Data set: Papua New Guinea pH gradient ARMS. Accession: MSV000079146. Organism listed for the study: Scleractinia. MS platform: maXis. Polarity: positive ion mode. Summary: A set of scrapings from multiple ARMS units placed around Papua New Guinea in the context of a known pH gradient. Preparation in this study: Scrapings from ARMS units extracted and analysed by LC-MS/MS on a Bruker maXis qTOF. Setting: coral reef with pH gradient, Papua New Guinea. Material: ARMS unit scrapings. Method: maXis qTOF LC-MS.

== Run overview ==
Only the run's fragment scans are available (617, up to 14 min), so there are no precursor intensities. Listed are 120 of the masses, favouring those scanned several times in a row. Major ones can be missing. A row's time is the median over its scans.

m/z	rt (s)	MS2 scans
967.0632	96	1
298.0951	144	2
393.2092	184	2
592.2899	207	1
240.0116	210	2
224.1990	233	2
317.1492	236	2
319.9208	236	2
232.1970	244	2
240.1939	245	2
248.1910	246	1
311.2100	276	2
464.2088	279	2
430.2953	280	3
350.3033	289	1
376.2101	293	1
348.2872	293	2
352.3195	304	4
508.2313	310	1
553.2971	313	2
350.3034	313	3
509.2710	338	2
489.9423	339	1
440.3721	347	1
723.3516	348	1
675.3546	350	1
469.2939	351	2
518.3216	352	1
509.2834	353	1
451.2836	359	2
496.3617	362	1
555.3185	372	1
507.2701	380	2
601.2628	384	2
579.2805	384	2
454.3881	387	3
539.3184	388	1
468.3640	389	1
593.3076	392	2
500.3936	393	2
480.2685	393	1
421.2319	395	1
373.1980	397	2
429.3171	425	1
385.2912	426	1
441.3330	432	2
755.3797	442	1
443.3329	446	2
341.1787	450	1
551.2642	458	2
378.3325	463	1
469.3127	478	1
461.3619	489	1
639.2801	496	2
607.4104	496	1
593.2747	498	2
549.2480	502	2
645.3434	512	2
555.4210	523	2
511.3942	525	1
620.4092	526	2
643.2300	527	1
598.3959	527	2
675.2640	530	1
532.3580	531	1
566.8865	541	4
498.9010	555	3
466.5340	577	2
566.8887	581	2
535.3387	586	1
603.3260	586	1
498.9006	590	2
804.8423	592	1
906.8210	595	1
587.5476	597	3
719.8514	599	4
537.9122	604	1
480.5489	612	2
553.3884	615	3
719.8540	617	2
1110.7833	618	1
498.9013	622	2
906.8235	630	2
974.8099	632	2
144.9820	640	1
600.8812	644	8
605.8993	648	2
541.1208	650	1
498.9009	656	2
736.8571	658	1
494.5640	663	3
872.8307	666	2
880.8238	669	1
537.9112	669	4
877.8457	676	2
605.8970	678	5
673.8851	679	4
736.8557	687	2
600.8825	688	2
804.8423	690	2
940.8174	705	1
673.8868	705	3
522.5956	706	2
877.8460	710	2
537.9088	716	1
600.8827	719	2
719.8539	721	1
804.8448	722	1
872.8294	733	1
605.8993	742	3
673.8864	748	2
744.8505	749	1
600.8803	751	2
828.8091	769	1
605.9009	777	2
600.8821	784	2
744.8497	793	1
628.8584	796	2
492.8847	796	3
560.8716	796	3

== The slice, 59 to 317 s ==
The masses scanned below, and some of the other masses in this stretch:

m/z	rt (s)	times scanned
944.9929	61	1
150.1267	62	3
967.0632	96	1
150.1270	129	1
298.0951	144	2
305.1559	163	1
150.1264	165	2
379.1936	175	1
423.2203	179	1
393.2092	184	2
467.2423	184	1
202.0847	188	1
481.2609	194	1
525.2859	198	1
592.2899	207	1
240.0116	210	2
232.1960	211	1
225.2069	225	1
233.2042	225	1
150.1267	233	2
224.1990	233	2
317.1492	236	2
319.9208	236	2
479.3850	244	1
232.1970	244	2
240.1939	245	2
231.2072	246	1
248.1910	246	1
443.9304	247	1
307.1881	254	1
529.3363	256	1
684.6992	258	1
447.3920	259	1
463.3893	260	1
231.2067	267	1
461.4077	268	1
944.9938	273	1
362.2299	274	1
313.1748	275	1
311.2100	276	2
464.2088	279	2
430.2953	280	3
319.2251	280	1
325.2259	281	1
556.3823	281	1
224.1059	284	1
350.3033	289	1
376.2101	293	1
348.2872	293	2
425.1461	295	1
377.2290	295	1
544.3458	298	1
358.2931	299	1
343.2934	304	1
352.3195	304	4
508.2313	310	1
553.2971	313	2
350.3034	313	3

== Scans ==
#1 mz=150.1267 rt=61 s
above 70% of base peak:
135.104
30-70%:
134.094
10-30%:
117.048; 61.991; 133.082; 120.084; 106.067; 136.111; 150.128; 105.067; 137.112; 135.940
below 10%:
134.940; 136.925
Neutral losses: C2H7N to 105.067. Ion formula probably C10H16N+. Estimated probability 0.68.

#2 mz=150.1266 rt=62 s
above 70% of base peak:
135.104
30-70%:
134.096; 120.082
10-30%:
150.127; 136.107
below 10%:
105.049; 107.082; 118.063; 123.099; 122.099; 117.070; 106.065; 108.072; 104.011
Ion formula probably C10H16N+. This scan alone may not settle the call. Estimated probability 0.67.

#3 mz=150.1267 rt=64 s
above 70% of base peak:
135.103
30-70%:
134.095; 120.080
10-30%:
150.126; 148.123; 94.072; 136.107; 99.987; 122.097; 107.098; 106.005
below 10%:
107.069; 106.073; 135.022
Ion formula C10H16N+; adduct and structure open. This scan alone may not settle the call. Estimated probability 0.93.

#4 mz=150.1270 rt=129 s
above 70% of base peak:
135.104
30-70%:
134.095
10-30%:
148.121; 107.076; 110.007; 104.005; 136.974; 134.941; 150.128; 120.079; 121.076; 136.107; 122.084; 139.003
Ion formula C10H16N+; adduct and structure open.

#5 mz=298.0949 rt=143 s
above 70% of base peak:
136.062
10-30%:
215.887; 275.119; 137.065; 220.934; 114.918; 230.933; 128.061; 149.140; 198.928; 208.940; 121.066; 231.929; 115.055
Ion formula probably C11H16N5O3S+. This scan alone may not settle the call. Much of the strong signal is not assigned to this ion.

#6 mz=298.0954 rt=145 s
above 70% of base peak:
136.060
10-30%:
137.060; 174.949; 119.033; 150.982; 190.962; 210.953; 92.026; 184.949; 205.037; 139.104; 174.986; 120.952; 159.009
Ion formula probably C11H16N5O3S+. This scan alone may not settle the call. Estimated probability 0.71.
Chance of each structure for C11H15N5O3S [M+H]+:
8% CSC1C(O)C(CO)OC1n1cnc2c(N)ncnc21
4% 5'-methylthioadenosine, CSCC1OC(n2cnc3c(N)ncnc32)C(O)C1O
3% CSC1C(CO)OC(n2cnc3c(N)ncnc32)C1O
85% not listed

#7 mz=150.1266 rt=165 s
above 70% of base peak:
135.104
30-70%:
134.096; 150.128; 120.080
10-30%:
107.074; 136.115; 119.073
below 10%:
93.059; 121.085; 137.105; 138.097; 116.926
Ion formula probably C10H16N+. This scan alone may not settle the call. Estimated probability 0.84.

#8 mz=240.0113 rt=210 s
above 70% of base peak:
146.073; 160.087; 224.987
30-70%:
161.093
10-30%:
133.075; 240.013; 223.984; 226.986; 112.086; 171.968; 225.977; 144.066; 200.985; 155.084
Ion formula probably C9H11BrN3+. Estimated probability 0.54.

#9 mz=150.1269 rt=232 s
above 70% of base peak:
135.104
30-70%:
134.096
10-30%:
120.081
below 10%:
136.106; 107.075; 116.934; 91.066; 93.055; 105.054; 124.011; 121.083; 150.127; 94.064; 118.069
Ion formula C10H16N+; adduct and structure open. Estimated probability 0.95. Likely class: Pyridines and derivatives. This scan alone may not settle the call.

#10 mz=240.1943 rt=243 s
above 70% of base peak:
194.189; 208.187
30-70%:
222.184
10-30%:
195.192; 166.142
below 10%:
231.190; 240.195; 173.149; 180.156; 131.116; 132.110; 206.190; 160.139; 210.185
Neutral losses: H2O to 222.184, CH2O2 to 194.189. Ion formula probably C14H26NO2+. Estimated probability 0.72.

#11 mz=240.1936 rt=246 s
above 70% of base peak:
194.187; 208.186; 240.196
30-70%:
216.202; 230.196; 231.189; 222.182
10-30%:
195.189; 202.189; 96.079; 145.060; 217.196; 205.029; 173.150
Neutral losses: H2O to 222.182, CH2O2 to 194.187. Ion formula probably C14H26NO2+. This scan alone may not settle the call. Much of the strong signal is not assigned to this ion.

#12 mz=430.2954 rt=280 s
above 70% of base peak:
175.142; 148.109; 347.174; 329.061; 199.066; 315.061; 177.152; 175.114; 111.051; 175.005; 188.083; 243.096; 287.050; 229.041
Ion formula probably C26H40NO4+. Another ion of the same compound would help confirm this. Much of the strong signal is not assigned to this ion.

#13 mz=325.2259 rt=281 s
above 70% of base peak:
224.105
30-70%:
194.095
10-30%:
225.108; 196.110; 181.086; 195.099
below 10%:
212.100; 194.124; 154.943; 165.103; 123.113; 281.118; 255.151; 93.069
Ion formula probably C21H29N2O+. This scan alone may not settle the call. Estimated probability 0.82.

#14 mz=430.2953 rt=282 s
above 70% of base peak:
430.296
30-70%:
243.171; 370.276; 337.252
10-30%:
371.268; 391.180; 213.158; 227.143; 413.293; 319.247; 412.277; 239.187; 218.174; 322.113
Neutral losses: C2H4O2 to 370.276. Ion formula probably C26H40NO4+. Another ion of the same compound would help confirm this. Much of the strong signal is not assigned to this ion.

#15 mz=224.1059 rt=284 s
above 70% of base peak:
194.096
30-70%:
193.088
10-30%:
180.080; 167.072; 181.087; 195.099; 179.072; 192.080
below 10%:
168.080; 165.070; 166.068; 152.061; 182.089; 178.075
Neutral losses: CH2O to 194.096, CH4O to 192.080. Likely formula C15H13NO ([M+H]+, ion C15H14NO+). Estimated probability 0.84.

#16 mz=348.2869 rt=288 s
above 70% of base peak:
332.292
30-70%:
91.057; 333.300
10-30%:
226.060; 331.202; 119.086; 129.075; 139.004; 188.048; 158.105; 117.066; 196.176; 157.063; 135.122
Ion formula probably C22H38NO2+. Much of the strong signal is not assigned to this ion.

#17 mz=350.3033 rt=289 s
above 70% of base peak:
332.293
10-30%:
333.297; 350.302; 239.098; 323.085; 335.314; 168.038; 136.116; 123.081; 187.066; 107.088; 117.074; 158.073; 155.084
Neutral losses: H2O to 332.293. Ion formula probably C22H40NO2+. Much of the strong signal is not assigned to this ion.

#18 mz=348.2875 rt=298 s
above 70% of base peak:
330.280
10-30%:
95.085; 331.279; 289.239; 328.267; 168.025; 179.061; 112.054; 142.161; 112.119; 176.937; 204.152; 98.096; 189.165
Ion formula probably C22H38NO2+. Much of the strong signal is not assigned to this ion.

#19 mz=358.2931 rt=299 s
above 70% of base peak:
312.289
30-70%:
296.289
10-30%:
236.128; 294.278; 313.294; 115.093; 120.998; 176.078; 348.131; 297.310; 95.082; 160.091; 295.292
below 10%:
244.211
Neutral losses: CH2O2 to 312.289, CH2O2 + H2O to 294.278. Ion formula probably C20H40NO4+. This scan alone may not settle the call. Much of the strong signal is not assigned to this ion.

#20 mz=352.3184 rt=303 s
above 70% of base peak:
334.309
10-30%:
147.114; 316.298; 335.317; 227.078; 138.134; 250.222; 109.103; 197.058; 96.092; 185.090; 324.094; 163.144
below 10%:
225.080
Neutral losses: 2 H2O to 316.298. Ion formula probably C22H42NO2+. This scan alone may not settle the call. Estimated probability 0.80.

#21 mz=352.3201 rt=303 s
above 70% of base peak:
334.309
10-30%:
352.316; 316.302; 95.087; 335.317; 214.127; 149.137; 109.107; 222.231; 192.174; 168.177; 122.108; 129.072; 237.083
Neutral losses: H2O to 334.309. Ion formula probably C22H42NO2+. Estimated probability 0.81.

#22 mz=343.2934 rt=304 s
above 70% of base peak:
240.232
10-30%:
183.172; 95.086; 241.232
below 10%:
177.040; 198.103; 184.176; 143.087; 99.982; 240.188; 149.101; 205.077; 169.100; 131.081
Ion formula probably C19H39N2O3+. Estimated probability 0.90.

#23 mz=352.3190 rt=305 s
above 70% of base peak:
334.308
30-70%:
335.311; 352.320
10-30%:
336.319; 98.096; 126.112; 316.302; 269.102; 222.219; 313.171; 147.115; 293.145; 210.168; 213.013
Neutral losses: H2O to 334.308. Ion formula probably C22H42NO2+. Much of the strong signal is not assigned to this ion.

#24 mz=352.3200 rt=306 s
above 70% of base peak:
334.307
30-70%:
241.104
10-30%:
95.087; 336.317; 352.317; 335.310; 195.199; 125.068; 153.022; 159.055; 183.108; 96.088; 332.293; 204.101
Neutral losses: H2O to 334.307. Ion formula probably C22H42NO2+. This scan alone may not settle the call. Much of the strong signal is not assigned to this ion.

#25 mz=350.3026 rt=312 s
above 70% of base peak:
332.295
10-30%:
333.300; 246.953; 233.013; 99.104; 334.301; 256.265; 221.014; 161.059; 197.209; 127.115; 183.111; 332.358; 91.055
Ion formula probably C22H40NO2+. Much of the strong signal is not assigned to this ion.

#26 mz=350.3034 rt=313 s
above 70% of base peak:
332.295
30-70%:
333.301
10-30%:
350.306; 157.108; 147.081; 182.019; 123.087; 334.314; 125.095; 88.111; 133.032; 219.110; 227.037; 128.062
Ion formula probably C22H40NO2+. Much of the strong signal is not assigned to this ion.

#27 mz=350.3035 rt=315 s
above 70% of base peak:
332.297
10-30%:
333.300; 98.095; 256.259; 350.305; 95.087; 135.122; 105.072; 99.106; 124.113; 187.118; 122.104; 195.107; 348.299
Ion formula probably C22H40NO2+.

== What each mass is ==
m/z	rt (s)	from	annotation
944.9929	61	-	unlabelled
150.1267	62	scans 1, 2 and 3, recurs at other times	tentatively C10H16N+ (perhaps background, or a peak's tail)
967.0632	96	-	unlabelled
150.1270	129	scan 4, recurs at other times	probably C10H16N+ (perhaps background, or a peak's tail)
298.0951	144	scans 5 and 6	tentatively C11H16N5O3S+ (the spectrum may be mixed)
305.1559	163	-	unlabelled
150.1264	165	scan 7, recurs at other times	tentatively C10H16N+ (perhaps background, or a peak's tail)
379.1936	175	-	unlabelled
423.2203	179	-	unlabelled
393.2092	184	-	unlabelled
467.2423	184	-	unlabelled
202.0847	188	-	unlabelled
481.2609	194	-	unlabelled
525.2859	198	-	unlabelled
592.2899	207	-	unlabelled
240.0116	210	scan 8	tentatively C9H11BrN3+
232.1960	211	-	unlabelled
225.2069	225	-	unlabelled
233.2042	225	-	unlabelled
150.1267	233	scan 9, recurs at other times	probably C10H16N+ (perhaps background, or a peak's tail)
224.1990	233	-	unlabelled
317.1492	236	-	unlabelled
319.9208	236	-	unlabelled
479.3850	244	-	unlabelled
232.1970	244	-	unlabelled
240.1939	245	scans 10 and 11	tentatively C14H26NO2+
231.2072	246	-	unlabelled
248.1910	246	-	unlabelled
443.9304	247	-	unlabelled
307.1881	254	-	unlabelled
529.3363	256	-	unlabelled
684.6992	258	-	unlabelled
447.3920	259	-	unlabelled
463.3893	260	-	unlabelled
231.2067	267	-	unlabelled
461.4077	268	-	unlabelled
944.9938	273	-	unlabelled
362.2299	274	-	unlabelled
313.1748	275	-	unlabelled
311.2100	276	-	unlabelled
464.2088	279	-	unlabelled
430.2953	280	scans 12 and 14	tentatively C26H40NO4+ (the spectrum may be mixed)
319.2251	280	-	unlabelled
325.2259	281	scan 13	tentatively C21H29N2O+
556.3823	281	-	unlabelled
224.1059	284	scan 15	probably C15H13NO [M+H]+
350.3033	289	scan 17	tentatively C22H40NO2+ (the spectrum may be mixed)
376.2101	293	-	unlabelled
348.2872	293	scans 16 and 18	tentatively C22H38NO2+ (the spectrum may be mixed)
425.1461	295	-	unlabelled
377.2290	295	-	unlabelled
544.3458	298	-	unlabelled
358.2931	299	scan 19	tentatively C20H40NO4+ (the spectrum may be mixed)
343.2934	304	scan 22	tentatively C19H39N2O3+
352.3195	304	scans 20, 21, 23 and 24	tentatively C22H42NO2+
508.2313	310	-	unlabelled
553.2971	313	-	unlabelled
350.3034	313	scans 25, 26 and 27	tentatively C22H40NO2+ (the spectrum may be mixed)